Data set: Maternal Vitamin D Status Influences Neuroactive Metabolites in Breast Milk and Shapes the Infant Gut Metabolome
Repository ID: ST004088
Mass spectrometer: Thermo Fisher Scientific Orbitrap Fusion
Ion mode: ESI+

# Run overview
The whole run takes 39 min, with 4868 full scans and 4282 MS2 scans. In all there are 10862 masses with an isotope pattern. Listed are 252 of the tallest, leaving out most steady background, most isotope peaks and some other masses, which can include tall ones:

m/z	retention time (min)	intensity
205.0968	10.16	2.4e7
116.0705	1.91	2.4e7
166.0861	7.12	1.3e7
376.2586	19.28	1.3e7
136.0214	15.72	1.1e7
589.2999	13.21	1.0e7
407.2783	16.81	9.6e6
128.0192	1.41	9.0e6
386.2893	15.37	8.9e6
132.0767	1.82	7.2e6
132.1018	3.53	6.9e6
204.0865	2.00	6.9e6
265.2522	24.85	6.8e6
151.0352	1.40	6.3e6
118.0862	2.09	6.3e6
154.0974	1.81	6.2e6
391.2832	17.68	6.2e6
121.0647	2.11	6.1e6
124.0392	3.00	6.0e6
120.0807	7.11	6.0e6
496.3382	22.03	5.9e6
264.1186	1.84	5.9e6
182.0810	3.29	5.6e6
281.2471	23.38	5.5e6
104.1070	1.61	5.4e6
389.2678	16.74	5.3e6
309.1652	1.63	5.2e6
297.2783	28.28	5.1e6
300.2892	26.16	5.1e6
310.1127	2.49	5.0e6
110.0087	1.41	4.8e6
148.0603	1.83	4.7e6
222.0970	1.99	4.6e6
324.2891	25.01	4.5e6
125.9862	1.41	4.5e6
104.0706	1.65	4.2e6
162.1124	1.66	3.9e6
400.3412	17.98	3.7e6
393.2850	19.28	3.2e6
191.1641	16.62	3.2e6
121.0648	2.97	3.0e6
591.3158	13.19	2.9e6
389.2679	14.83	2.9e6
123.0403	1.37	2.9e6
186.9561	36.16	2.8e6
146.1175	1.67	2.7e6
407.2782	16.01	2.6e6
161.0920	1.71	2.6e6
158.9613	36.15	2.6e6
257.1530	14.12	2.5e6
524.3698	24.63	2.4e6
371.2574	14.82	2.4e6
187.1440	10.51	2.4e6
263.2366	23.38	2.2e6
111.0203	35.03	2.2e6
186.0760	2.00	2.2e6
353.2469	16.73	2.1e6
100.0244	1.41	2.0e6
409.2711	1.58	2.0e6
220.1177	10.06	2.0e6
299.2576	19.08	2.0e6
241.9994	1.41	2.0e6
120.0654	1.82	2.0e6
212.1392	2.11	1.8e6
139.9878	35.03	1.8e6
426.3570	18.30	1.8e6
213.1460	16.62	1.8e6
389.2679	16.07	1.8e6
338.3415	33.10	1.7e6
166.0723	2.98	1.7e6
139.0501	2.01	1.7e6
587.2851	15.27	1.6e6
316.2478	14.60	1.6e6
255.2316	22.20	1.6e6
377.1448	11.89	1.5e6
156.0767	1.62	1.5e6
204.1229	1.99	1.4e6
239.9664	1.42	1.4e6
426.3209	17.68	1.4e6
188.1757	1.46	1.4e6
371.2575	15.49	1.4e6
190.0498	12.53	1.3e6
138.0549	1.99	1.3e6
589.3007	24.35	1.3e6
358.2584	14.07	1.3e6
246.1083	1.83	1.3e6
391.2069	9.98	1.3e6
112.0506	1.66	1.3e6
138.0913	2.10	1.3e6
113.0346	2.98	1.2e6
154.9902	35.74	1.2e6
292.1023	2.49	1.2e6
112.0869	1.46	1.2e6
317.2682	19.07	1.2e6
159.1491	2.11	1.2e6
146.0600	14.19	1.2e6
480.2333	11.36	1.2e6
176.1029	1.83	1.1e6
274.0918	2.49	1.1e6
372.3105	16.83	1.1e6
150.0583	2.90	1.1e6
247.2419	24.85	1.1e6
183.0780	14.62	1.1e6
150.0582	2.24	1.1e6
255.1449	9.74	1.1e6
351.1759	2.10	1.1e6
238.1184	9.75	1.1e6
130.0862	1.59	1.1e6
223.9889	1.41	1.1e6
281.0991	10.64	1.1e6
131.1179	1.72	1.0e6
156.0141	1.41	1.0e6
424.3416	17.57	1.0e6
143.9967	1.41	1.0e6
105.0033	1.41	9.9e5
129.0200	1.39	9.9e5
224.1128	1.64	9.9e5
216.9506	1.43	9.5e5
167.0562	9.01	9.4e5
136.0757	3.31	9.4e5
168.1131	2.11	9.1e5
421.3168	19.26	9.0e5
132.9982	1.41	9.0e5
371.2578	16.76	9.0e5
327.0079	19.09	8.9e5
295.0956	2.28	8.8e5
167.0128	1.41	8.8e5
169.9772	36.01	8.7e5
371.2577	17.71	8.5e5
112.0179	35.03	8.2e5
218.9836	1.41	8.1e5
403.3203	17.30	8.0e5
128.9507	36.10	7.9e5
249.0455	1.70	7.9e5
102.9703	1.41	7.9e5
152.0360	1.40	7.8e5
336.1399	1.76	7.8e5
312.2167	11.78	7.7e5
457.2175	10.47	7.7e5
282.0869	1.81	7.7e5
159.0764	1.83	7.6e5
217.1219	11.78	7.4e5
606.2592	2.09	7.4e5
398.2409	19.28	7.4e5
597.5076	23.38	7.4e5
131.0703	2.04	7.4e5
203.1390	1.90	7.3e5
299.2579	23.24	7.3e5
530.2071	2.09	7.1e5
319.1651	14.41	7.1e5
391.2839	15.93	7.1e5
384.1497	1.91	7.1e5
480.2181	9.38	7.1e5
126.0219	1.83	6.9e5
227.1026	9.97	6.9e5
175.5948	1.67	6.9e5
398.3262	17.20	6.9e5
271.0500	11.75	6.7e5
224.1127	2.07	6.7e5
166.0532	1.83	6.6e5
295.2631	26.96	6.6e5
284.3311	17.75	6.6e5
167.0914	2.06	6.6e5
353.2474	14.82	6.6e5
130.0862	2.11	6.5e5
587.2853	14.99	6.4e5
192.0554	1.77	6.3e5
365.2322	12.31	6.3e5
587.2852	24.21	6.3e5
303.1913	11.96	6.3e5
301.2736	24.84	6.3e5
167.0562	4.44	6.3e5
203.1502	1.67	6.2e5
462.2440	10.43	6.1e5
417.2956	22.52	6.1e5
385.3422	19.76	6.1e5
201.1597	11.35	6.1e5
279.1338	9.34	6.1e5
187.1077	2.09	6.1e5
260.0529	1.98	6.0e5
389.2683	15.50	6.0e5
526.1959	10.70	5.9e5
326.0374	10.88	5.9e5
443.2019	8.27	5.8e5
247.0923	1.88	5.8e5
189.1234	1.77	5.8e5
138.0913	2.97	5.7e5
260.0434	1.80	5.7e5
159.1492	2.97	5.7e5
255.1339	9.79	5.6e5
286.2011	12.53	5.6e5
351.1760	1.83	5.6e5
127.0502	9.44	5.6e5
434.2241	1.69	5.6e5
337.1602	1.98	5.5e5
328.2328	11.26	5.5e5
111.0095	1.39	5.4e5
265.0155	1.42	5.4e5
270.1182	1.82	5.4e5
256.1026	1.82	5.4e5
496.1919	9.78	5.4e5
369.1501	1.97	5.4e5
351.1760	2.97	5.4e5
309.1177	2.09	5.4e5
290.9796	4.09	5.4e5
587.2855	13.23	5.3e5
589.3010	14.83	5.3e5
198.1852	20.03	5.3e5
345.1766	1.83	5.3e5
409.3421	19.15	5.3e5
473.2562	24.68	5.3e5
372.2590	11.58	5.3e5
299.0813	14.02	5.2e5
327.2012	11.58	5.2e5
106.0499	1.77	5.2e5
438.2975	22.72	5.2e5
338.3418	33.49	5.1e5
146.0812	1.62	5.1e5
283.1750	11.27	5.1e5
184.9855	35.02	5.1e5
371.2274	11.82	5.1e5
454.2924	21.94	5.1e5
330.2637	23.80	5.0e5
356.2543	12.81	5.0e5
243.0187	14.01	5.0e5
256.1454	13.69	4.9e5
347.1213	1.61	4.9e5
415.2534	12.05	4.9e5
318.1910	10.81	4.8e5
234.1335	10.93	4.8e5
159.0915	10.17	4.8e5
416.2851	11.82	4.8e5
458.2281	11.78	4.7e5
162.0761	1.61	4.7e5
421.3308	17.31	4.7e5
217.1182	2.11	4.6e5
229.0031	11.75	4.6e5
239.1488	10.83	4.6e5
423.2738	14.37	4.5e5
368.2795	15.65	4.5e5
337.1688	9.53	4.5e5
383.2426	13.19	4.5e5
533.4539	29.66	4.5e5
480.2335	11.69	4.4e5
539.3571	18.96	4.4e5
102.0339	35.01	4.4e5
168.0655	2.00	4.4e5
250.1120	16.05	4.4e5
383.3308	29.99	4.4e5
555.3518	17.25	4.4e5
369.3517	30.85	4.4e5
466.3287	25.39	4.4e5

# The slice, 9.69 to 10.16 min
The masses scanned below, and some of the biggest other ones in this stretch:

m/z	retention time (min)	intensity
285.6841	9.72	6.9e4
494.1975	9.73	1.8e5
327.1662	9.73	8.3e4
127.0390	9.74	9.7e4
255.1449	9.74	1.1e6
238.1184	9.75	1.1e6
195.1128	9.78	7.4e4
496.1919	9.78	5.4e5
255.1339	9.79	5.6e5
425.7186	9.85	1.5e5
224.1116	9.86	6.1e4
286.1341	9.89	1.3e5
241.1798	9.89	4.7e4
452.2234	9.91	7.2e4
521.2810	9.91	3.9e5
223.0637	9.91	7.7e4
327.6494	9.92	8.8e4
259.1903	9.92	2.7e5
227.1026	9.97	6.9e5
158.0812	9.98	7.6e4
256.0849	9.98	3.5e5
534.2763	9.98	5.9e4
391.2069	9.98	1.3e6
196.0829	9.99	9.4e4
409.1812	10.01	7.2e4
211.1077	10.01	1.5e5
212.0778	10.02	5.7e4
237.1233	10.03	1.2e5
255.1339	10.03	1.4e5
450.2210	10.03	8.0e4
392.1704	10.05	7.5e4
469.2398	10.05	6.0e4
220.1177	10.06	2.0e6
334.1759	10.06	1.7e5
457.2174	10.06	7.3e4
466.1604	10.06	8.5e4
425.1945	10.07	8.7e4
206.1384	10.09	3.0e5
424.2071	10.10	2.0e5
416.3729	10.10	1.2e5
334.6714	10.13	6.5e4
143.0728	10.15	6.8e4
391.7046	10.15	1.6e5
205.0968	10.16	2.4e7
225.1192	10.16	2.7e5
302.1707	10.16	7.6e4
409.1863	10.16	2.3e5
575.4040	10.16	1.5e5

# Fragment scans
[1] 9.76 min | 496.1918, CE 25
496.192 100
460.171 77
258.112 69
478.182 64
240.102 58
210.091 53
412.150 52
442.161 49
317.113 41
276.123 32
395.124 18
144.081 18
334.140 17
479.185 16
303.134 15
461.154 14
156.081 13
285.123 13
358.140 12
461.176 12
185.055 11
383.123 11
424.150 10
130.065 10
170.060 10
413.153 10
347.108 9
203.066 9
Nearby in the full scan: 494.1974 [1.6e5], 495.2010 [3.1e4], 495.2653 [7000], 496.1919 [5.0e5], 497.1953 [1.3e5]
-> Likely formula C22H29N3O10 ([M+H]+, ion C22H30N3O10+). Likely class: Carboxylic acids and derivatives.
Peak formulas, by exact mass:
- 130.065 C9H8N+
- 144.081 C10H10N+
- 156.081 C11H10N+
- 170.060 C11H8NO+
- 185.055 C7H9N2O4+
- 203.066 C7H11N2O5+
- 210.091 C14H12NO+
- 240.102 C15H14NO2+
- 258.112 C15H16NO3+
- 276.123 C15H18NO4+
- 285.123 C16H17N2O3+
- 303.134 C16H19N2O4+ (loss of C6H11NO6)
- 317.113 C16H17N2O5+ (loss of C6H13NO5)
- 334.140 C16H20N3O5+ (loss of C6H10O5)
- 347.108 C13H19N2O9+ (loss of C9H11NO)
- 358.140 C18H20N3O5+ (loss of C4H10O5)
- 383.123 C20H19N2O6+
- 395.124 C21H19N2O6+
- 412.150 C21H22N3O6+
- 424.150 C22H22N3O6+
- 442.161 C22H24N3O7+ (loss of 3 H2O)
- 460.171 C22H26N3O8+ (loss of 2 H2O)
- 461.154 C22H25N2O9+ (loss of H2O + NH3)
- 478.182 C22H28N3O9+ (loss of H2O)
- 496.192 C22H30N3O10+ precursor

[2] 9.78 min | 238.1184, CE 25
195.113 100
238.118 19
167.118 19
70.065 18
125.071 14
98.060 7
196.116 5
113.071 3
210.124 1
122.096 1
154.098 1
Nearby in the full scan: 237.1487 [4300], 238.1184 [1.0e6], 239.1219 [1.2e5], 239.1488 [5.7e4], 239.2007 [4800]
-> Tentative composition C11H16N3O3+.
Peak formulas, by exact mass:
- 70.065 C4H8N+ (loss of C7H8N2O3)
- 98.060 C5H8NO+ (loss of C6H8N2O2)
- 125.071 C6H9N2O+ (loss of C5H7NO2)
- 167.118 C9H15N2O+ (loss of C2HNO2)
- 195.113 C10H15N2O2+ (loss of HNCO)
- 238.118 C11H16N3O3+ precursor

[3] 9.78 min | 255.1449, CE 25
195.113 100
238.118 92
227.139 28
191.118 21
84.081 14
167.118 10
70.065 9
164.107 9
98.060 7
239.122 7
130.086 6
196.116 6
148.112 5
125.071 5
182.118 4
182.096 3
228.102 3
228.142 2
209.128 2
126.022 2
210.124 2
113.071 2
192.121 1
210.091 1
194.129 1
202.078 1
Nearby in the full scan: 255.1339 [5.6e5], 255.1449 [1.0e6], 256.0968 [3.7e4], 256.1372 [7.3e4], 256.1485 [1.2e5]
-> Likely formula C11H18N4O3 ([M+H]+, ion C11H19N4O3+).
Peak formulas, by exact mass:
- 70.065 C4H8N+ (loss of C7H11N3O3)
- 84.081 C5H10N+ (loss of C6H9N3O3)
- 98.060 C5H8NO+ (loss of C6H11N3O2)
- 125.071 C6H9N2O+ (loss of C5H10N2O2)
- 130.086 C6H12NO2+ (loss of C5H7N3O)
- 148.112 C10H14N+ (loss of CH5N3O3)
- 164.107 C10H14NO+ (loss of CH5N3O2)
- 167.118 C9H15N2O+ (loss of C2H4N2O2)
- 182.118 C10H16NO2+ (loss of CH3N3O)
- 195.113 C10H15N2O2+ (loss of CH4N2O)
- 238.118 C11H16N3O3+ (loss of NH3)
Chance of each structure for C11H18N4O3 [M+H]+:
- NC(=O)NCCCC1NC(=O)C2CCCN2C1=O (in silico) (22%)
- none of these (78%)

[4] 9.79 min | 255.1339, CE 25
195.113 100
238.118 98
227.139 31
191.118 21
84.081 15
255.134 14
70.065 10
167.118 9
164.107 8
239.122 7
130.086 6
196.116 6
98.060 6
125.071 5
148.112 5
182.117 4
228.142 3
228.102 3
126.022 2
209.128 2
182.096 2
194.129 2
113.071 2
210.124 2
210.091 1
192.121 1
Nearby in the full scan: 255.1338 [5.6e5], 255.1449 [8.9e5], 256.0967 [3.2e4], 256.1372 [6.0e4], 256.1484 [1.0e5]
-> Likely formula C12H18N2O4 ([M+H]+, ion C12H19N2O4+). The spectrum may be mixed.
Peak formulas, by exact mass:
- 70.065 C4H8N+ (loss of C8H11NO4)
- 84.081 C5H10N+ (loss of C7H9NO4)
- 98.060 C5H8NO+ (loss of C7H11NO3)
- 125.071 C6H9N2O+ (loss of C6H10O3)
- 130.086 C6H12NO2+ (loss of C6H7NO2)
- 148.112 C10H14N+ (loss of C2H5NO4)
- 164.107 C10H14NO+ (loss of C2H5NO3)
- 167.118 C9H15N2O+ (loss of C3H4O3)
- 182.117 C10H16NO2+ (loss of C2H3NO2)
- 191.118 C11H15N2O+ (loss of CH2O2 + H2O)
- 195.113 C10H15N2O2+ (loss of C2H4O2)
- 227.139 C11H19N2O3+ (loss of CO)
- 255.134 C12H19N2O4+ precursor
Chance of each structure for C12H18N2O4 [M+H]+:
- O=C(O)CCCCC1NC(=O)C2CCCN2C1=O (in silico) (12%)
- none of these (88%)

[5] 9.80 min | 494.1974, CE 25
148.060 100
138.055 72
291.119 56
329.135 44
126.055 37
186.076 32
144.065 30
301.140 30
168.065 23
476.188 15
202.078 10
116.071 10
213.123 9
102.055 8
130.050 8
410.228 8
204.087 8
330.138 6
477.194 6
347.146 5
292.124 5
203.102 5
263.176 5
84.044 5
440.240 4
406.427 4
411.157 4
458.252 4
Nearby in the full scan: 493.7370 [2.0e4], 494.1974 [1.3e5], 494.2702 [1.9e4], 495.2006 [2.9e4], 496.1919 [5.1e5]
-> [M+H]+ of C19H31N3O12; a weak lead is CC(=O)NC1C(O)OC(CO)C(O)C1OC(C)C(=O)NC(C)C(=O)NC(CCC(=O)O)C(=O)O or something close to it.
Peak formulas, by exact mass:
- 84.044 C4H6NO+
- 102.055 C4H8NO2+
- 116.071 C5H10NO2+
- 126.055 C6H8NO2+
- 130.050 C5H8NO3+
- 138.055 C7H8NO2+
- 144.065 C6H10NO3+
- 148.060 C5H10NO4+
- 168.065 C8H10NO3+
- 186.076 C8H12NO4+
- 203.102 C8H15N2O4+
- 204.087 C8H14NO5+
- 213.123 C10H17N2O3+
- 263.176 C15H23N2O2+
- 291.119 C11H19N2O7+
- 301.140 C13H21N2O6+ (loss of C6H11NO6)
- 329.135 C14H21N2O7+ (loss of C5H11NO5)
- 347.146 C14H23N2O8+ (loss of C5H9NO4)
- 476.188 C19H30N3O11+ (loss of H2O)

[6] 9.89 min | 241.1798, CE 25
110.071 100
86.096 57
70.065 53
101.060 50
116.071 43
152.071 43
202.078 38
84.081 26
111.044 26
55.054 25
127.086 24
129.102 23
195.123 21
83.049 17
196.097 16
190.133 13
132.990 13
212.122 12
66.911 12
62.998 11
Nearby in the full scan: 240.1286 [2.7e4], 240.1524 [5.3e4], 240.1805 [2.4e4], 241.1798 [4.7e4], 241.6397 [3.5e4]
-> Small ions: 111.044 C6H7O2+, 101.060 C5H9O2+, 83.049 C5H7O+, 55.054 C4H7+. The spectrum may be mixed.

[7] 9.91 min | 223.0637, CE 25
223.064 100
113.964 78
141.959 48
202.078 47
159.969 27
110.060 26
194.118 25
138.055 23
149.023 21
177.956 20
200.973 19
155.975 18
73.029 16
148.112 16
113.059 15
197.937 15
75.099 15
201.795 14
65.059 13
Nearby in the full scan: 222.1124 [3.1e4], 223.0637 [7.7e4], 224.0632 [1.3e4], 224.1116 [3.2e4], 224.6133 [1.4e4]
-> Small ions: 113.059 C6H9O2+, 110.060 C6H8NO+, 73.029 C3H5O2+.

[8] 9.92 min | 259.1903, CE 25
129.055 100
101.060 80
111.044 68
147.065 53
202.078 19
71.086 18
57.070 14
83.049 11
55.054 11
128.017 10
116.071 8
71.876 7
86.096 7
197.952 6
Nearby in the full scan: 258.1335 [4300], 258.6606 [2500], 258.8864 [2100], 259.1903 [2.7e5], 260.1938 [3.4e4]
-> [M+H]+ of C14H26O4; probably Mono(2-ethylhexyl) adipate, CCCCC(CC)COC(=O)CCCCC(=O)O or a near isomer. Likely class: Fatty Acyls.
Peak formulas, by exact mass:
- 55.054 C4H7+
- 57.070 C4H9+
- 71.086 C5H11+ (loss of C9H16O4)
- 83.049 C5H7O+ (loss of C9H20O3)
- 101.060 C5H9O2+ (loss of C9H18O2)
- 111.044 C6H7O2+
- 129.055 C6H9O3+ (loss of C8H18O)
- 147.065 C6H11O4+ (loss of C8H16)
Chance of each structure for C14H26O4 [M+H]+:
- Mono(2-ethylhexyl) adipate, CCCCC(CC)COC(=O)CCCCC(=O)O (20%)
- Diisobutyl adipate, CC(C)COC(=O)CCCCC(=O)OCC(C)C (4%)
- none of these (76%)

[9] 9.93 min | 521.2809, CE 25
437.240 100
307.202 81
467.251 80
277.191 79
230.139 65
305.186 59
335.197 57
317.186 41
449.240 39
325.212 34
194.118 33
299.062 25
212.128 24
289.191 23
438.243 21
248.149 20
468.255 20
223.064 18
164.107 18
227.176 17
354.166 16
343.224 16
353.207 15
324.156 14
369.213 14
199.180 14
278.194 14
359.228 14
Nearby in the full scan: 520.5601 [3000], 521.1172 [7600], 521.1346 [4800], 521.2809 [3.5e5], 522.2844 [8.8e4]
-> Likely formula C22H40N4O10 ([M+H]+, ion C22H41N4O10+). Likely class: Carboxylic acids and derivatives.
Peak formulas, by exact mass:
- 164.107 C10H14NO+
- 194.118 C11H16NO2+
- 199.180 C11H23N2O+
- 212.128 C11H18NO3+
- 227.176 C12H23N2O2+
- 230.139 C11H20NO4+
- 248.149 C11H22NO5+
- 277.191 C16H25N2O2+
- 307.202 C17H27N2O3+
- 324.156 C17H24O6+•
- 325.212 C17H29N2O4+ (loss of C5H12N2O6)
- 343.224 C17H31N2O5+ (loss of C5H10N2O5)
- 353.207 C18H29N2O5+ (loss of C4H12N2O5)
- 354.166 C18H26O7+•
- 359.228 C16H31N4O5+ (loss of C6H10O5)
- 369.213 C17H29N4O5+ (loss of C5H12O5)
- 437.240 C21H33N4O6+
- 449.240 C22H33N4O6+
- 467.251 C22H35N4O7+ (loss of 3 H2O)

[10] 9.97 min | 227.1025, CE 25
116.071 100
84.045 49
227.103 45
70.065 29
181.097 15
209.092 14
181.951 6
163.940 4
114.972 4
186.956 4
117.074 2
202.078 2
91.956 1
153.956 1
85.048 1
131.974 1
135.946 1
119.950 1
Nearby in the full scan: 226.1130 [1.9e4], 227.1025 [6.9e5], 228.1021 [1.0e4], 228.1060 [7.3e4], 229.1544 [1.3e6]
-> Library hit: PyroGlu-Pro; C10H14N2O4; [M+H]+; O=C1CCC(C(=O)N2CCCC2C(=O)O)N1. Compound class: Carboxylic acids and derivatives.
Peak formulas, by exact mass:
- 70.065 C4H8N+ pyrrolinium (proline/pyrrolidine immonium)
- 84.045 C4H6NO+ (piece *C1CCC(=O)N1)
- 116.071 C5H10NO2+ (loss of C5H5NO2)
- 181.097 C9H13N2O2+ (loss of CH2O2)
- 209.092 C10H13N2O3+ (loss of H2O)
- 227.103 C10H15N2O4+ precursor

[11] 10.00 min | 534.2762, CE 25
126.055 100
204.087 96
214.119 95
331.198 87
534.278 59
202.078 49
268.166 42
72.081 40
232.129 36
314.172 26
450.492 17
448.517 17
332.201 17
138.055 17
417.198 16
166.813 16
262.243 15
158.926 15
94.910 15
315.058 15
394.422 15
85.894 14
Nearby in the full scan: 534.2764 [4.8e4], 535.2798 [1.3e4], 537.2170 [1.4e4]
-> Tentative composition C22H40N5O10+.
Peak formulas, by exact mass:
- 72.081 C4H10N+
- 126.055 C6H8NO2+
- 138.055 C7H8NO2+
- 204.087 C8H14NO5+
- 214.119 C9H16N3O3+
- 232.129 C9H18N3O4+
- 268.166 C13H22N3O3+
- 314.172 C14H24N3O5+
- 315.058 C12H13NO9+•
- 331.198 C14H27N4O5+
- 417.198 C17H29N4O8+ (loss of C5H11NO2)
- 534.278 C22H40N5O10+ precursor

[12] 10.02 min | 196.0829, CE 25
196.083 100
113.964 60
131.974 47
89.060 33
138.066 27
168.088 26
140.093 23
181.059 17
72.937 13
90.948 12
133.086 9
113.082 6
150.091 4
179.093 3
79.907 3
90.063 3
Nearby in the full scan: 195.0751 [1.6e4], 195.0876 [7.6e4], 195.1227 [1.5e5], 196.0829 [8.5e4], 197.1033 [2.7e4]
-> Losses from the precursor: CO to 168.088. Small ions: 168.088 C6H10N5O+, 150.091 C9H12NO+, 140.093 C5H10N5+, 138.066 C6H8N3O+, 133.086 C6H13O3+, 113.082 C4H9N4+, 89.060 C4H9O2+. Possible markers: 89.060 (polyethylene glycol unit).

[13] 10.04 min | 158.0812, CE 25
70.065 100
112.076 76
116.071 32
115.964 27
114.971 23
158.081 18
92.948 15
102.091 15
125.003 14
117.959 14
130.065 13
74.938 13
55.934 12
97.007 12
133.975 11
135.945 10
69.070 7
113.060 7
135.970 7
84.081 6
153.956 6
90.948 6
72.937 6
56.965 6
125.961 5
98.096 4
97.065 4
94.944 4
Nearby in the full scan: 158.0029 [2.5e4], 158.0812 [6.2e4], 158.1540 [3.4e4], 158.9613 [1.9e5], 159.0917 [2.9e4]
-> [M+H]+ of C7H11NO3; best candidate, uncertain: N-acetylproline, CC(=O)N1CCCC1C(=O)O. Likely class: Carboxylic acids and derivatives. The spectrum may be mixed.
Peak formulas, by exact mass:
- 69.070 C5H9+ (loss of C2H3NO3)
- 70.065 C4H8N+ (loss of C3H4O3)
- 84.081 C5H10N+ (loss of C2H2O3)
- 97.065 C6H9O+ (loss of CH3NO2)
- 102.091 C5H12NO+ (loss of C2O2)
- 112.076 C6H10NO+ (loss of CH2O2)
- 113.060 C6H9O2+ (loss of CH3NO)
- 116.071 C5H10NO2+ (loss of C2H2O)
- 158.081 C7H12NO3+ precursor
Chance of each structure for C7H11NO3 [M+H]+:
- N-acetylproline, CC(=O)N1CCCC1C(=O)O (58%)
- none of these (42%)

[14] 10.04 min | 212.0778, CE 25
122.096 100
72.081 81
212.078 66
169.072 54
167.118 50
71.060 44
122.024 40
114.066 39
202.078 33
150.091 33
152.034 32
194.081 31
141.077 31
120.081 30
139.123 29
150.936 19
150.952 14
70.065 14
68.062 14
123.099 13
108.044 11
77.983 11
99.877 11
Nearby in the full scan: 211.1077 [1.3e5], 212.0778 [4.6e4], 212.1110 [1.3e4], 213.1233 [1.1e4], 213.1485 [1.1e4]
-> Losses from the precursor: HNCO to 169.072. Small ions: 169.072 C6H9N4O2+, 141.077 C5H9N4O+, 120.081 C8H10N+, 114.066 C4H8N3O+, 108.044 C6H6NO+, 72.081 C4H10N+, 71.060 C3H7N2+, 70.065 C4H8N+. Possible markers: 120.081 (phenylalanine immonium).

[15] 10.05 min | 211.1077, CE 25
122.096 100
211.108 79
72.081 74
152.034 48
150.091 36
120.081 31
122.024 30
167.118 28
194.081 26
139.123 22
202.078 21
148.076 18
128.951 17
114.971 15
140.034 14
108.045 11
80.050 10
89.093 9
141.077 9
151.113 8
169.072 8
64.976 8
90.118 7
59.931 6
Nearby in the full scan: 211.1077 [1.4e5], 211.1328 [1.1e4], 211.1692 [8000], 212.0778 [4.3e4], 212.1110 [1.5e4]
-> Likely formula C10H14N2O3 ([M+H]+, ion C10H15N2O3+).
Peak formulas, by exact mass:
- 72.081 C4H10N+ (loss of C6H5NO3)
- 80.050 C5H6N+ (loss of C5H9NO3)
- 108.045 C6H6NO+ (loss of C4H9NO2)
- 120.081 C8H10N+ (loss of C2H5NO3)
- 122.024 C6H4NO2+ (loss of C4H11NO)
- 122.096 C8H12N+ (loss of C2H3NO3)
- 139.123 C8H15N2+ (loss of C2O3)
- 140.034 C6H6NO3+ (loss of C4H9N)
- 148.076 C9H10NO+ (loss of CH5NO2)
- 150.091 C9H12NO+ (loss of CH3NO2)
- 152.034 C7H6NO3+ (loss of C3H9N)
- 167.118 C9H15N2O+ (loss of CO2)
- 194.081 C10H12NO3+ (loss of NH3)
- 211.108 C10H15N2O3+ precursor
Chance of each structure for C10H14N2O3 [M+H]+:
- NCCCCn1c(C=O)ccc1C(=O)O (in silico) (12%)
- none of these (88%)

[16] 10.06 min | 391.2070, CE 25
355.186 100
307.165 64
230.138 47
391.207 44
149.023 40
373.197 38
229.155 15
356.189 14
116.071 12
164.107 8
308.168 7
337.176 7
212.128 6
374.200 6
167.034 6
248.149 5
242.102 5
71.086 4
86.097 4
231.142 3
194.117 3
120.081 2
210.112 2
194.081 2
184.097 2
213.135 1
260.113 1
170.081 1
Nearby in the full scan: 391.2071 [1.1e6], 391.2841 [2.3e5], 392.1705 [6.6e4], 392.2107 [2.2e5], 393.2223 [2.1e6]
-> Likely formula C17H30N2O8 ([M+H]+, ion C17H31N2O8+). Likely class: Carboxylic acids and derivatives.
Peak formulas, by exact mass:
- 71.086 C5H11+
- 116.071 C5H10NO2+
- 149.023 C8H5O3+
- 164.107 C10H14NO+
- 167.034 C8H7O4+
- 212.128 C11H18NO3+ (loss of C6H13NO5)
- 229.155 C11H21N2O3+ (loss of C6H10O5)
- 230.138 C11H20NO4+ (loss of C6H11NO4)
- 242.102 C11H16NO5+ (loss of C6H15NO3)
- 248.149 C11H22NO5+ (loss of C6H9NO3)
- 307.165 C16H23N2O4+
- 337.176 C17H25N2O5+ (loss of 3 H2O)
- 355.186 C17H27N2O6+ (loss of 2 H2O)
- 373.197 C17H29N2O7+ (loss of H2O)
- 391.207 C17H31N2O8+ precursor
Chance of each structure for C17H30N2O8 [M+H]+:
- CC(C)CC(NCC(=O)C(O)C(O)C(O)CO)C(=O)N1CCCC1C(=O)O (in silico) (15%)
- none of these (85%)

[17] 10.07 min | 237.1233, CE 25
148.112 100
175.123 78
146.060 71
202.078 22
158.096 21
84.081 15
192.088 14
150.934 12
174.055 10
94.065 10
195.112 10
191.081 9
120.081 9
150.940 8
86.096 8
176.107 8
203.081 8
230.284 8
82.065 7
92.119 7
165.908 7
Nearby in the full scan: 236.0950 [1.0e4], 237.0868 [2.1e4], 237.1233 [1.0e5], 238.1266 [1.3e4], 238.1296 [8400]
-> Tentative composition C12H17N2O3+.
Peak formulas, by exact mass:
- 82.065 C5H8N+ (loss of C7H9NO3)
- 84.081 C5H10N+ (loss of C7H7NO3)
- 86.096 C5H12N+ (loss of C7H5NO3)
- 94.065 C6H8N+ (loss of C6H9NO3)
- 120.081 C8H10N+ (loss of C4H7NO3)
- 146.060 C9H8NO+ (loss of C3H9NO2)
- 148.112 C10H14N+ (loss of C2H3NO3)
- 158.096 C11H12N+ (loss of CH5NO3)
- 174.055 C10H8NO2+
- 175.123 C11H15N2+ (loss of CH2O3)
- 176.107 C11H14NO+ (loss of CH3NO2)
- 191.081 C10H11N2O2+ (loss of C2H6O)
- 195.112 C10H15N2O2+ (loss of C2H2O)

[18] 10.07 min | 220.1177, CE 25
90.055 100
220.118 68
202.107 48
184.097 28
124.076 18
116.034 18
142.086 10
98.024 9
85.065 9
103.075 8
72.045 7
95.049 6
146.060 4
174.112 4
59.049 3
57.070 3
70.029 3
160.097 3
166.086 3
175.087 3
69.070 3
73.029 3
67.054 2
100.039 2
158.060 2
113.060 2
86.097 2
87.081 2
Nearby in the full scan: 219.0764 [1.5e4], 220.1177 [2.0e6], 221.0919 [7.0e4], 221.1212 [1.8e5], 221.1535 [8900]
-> [M+H]+ of pantothenic acid (C9H17NO5); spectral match. OC(C(=O)NCCC(=O)O)C(C)(C)CO.
Peak formulas, by exact mass:
- 57.070 C4H9+ (loss of C5H9NO5)
- 59.049 C3H7O+ (loss of C6H11NO4)
- 67.054 C5H7+ (loss of C4H11NO5)
- 69.070 C5H9+ (loss of C4H9NO5)
- 70.029 C3H4NO+ (loss of C6H14O4)
- 72.045 C3H6NO+ (loss of C6H12O4)
- 73.029 C3H5O2+ (loss of C6H13NO3)
- 85.065 C5H9O+ (loss of C4H9NO4)
- 86.097 C5H12N+ (loss of C4H6O5)
- 87.081 C5H11O+ (loss of C4H7NO4)
- 90.055 C3H8NO2+ (loss of C6H10O3)
- 95.049 C6H7O+
- 98.024 C4H4NO2+
- 100.039 C4H6NO2+ (loss of C5H12O3)
- 103.075 C5H11O2+ (piece *C(O)C(C)(C)CO)
- 113.060 C6H9O2+ (loss of C3H9NO3)
- 116.034 C4H6NO3+ (piece *C(=O)NCCC(=O)O)
- 124.076 C7H10NO+
- 142.086 C7H12NO2+ (loss of C2H6O3)
- 160.097 C7H14NO3+ (piece *CNC(=O)C(O)C(C)(C)CO)
- 166.086 C9H12NO2+ (loss of 3 H2O)
- 174.112 C8H16NO3+ (loss of CH2O2)
- 184.097 C9H14NO3+ (loss of 2 H2O)
- 202.107 C9H16NO4+ (loss of H2O)
- 220.118 C9H18NO5+ precursor

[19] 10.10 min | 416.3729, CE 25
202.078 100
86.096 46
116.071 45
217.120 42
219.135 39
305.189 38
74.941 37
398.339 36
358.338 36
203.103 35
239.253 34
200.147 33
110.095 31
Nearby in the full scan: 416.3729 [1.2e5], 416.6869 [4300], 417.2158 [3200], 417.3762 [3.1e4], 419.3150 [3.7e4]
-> Tentative composition C24H50NO4+. Some main peaks are unassigned, so the spectrum may be mixed.

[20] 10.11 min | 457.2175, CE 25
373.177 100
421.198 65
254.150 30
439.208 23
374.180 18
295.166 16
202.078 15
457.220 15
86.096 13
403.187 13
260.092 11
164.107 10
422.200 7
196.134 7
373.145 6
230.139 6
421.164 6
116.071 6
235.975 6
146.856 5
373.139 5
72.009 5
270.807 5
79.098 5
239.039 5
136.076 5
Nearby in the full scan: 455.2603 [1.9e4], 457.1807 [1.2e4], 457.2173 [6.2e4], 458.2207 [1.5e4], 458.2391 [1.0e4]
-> Likely formula C21H32N2O9 ([M+H]+, ion C21H33N2O9+).
Peak formulas, by exact mass:
- 86.096 C5H12N+
- 116.071 C5H10NO2+
- 136.076 C8H10NO+
- 164.107 C10H14NO+
- 196.134 C11H18NO2+
- 230.139 C11H20NO4+
- 239.039 C7H11O9+
- 295.166 C15H23N2O4+ (loss of C6H10O5)
- 373.139 C19H21N2O6+
- 373.177 C20H25N2O5+
- 403.187 C21H27N2O6+ (loss of 3 H2O)
- 421.198 C21H29N2O7+ (loss of 2 H2O)
- 439.208 C21H31N2O8+ (loss of H2O)
- 457.220 C21H33N2O9+ precursor

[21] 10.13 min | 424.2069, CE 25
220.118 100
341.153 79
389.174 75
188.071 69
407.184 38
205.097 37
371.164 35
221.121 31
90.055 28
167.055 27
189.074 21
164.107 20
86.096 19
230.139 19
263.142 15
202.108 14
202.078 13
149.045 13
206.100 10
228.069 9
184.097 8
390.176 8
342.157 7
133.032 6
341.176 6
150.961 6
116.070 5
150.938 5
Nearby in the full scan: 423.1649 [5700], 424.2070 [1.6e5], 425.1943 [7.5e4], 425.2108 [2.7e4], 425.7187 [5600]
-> Tentative composition C20H30N3O7+.
Peak formulas, by exact mass:
- 86.096 C5H12N+
- 90.055 C3H8NO2+
- 116.070 C5H10NO2+
- 149.045 C5H9O5+
- 164.107 C10H14NO+
- 167.055 C5H11O6+
- 184.097 C9H14NO3+
- 188.071 C11H10NO2+
- 202.108 C9H16NO4+
- 205.097 C11H13N2O2+
- 220.118 C9H18NO5+
- 230.139 C11H20NO4+ (loss of C9H10N2O3)
- 263.142 C19H19O+

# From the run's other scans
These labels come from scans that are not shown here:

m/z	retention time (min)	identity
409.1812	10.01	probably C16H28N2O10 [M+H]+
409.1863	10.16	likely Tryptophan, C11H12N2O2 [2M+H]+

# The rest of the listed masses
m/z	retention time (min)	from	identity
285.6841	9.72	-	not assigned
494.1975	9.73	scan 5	tentatively CC(=O)NC1C(O)OC(CO)C(O)C1OC(C)C(=O)NC(C)C(=O)NC(CCC(=O)O)C(=O)O or an isomer, C19H31N3O12 [M+H]+
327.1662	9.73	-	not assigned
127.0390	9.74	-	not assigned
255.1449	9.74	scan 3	probably C11H18N4O3 [M+H]+
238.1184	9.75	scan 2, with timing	probably [M+H-NH3]+ of the molecule that gives 255.1449 (C11H18N4O3)
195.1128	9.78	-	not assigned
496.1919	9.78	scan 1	probably C22H29N3O10 [M+H]+
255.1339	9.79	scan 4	probably C12H18N2O4 [M+H]+ (the spectrum may be mixed)
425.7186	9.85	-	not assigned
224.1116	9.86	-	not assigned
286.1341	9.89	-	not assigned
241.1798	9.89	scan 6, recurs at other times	not assigned (perhaps background, or a peak's tail)
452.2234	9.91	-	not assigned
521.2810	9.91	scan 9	probably C22H40N4O10 [M+H]+
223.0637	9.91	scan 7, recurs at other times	not assigned (perhaps background, or a peak's tail)
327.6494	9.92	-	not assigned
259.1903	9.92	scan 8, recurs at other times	likely Mono(2-ethylhexyl) adipate or an isomer, C14H26O4 [M+H]+, usually a lab contaminant (perhaps background, or a peak's tail)
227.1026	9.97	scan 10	putatively PyroGlu-Pro, C10H14N2O4 [M+H]+
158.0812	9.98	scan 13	tentatively N-acetylproline, C7H11NO3 [M+H]+ (the spectrum may be mixed)
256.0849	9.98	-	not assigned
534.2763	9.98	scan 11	tentatively C22H40N5O10+
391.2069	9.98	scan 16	probably C17H30N2O8 [M+H]+
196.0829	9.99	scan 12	not assigned
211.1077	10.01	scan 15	probably C10H14N2O3 [M+H]+
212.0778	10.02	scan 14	not assigned
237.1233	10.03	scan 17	tentatively C12H17N2O3+
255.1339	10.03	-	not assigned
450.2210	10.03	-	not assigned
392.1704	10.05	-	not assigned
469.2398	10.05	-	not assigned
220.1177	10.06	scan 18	putatively pantothenic acid, C9H17NO5 [M+H]+
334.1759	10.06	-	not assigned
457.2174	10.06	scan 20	probably C21H32N2O9 [M+H]+
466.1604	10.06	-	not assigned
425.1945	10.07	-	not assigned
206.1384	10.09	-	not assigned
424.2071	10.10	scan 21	tentatively C20H30N3O7+
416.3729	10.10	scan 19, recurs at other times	tentatively C24H50NO4+ (the spectrum may be mixed) (perhaps background, or a peak's tail)
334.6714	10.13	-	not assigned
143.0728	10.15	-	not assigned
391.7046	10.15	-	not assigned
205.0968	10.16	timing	probably [M+H]+ of the molecule that gives 409.1863 (likely Tryptophan)
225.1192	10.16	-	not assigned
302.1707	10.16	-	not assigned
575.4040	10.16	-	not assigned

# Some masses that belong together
- At 9.74 min, 2 masses probably come from one molecule, C11H18N4O3: 255.1449 [M+H]+ and 238.1184 [M+H-NH3]+.
- At 10.16 min, 2 masses probably come from one molecule, likely Tryptophan (C11H12N2O2): 409.1863 [2M+H]+ and 205.0968 [M+H]+.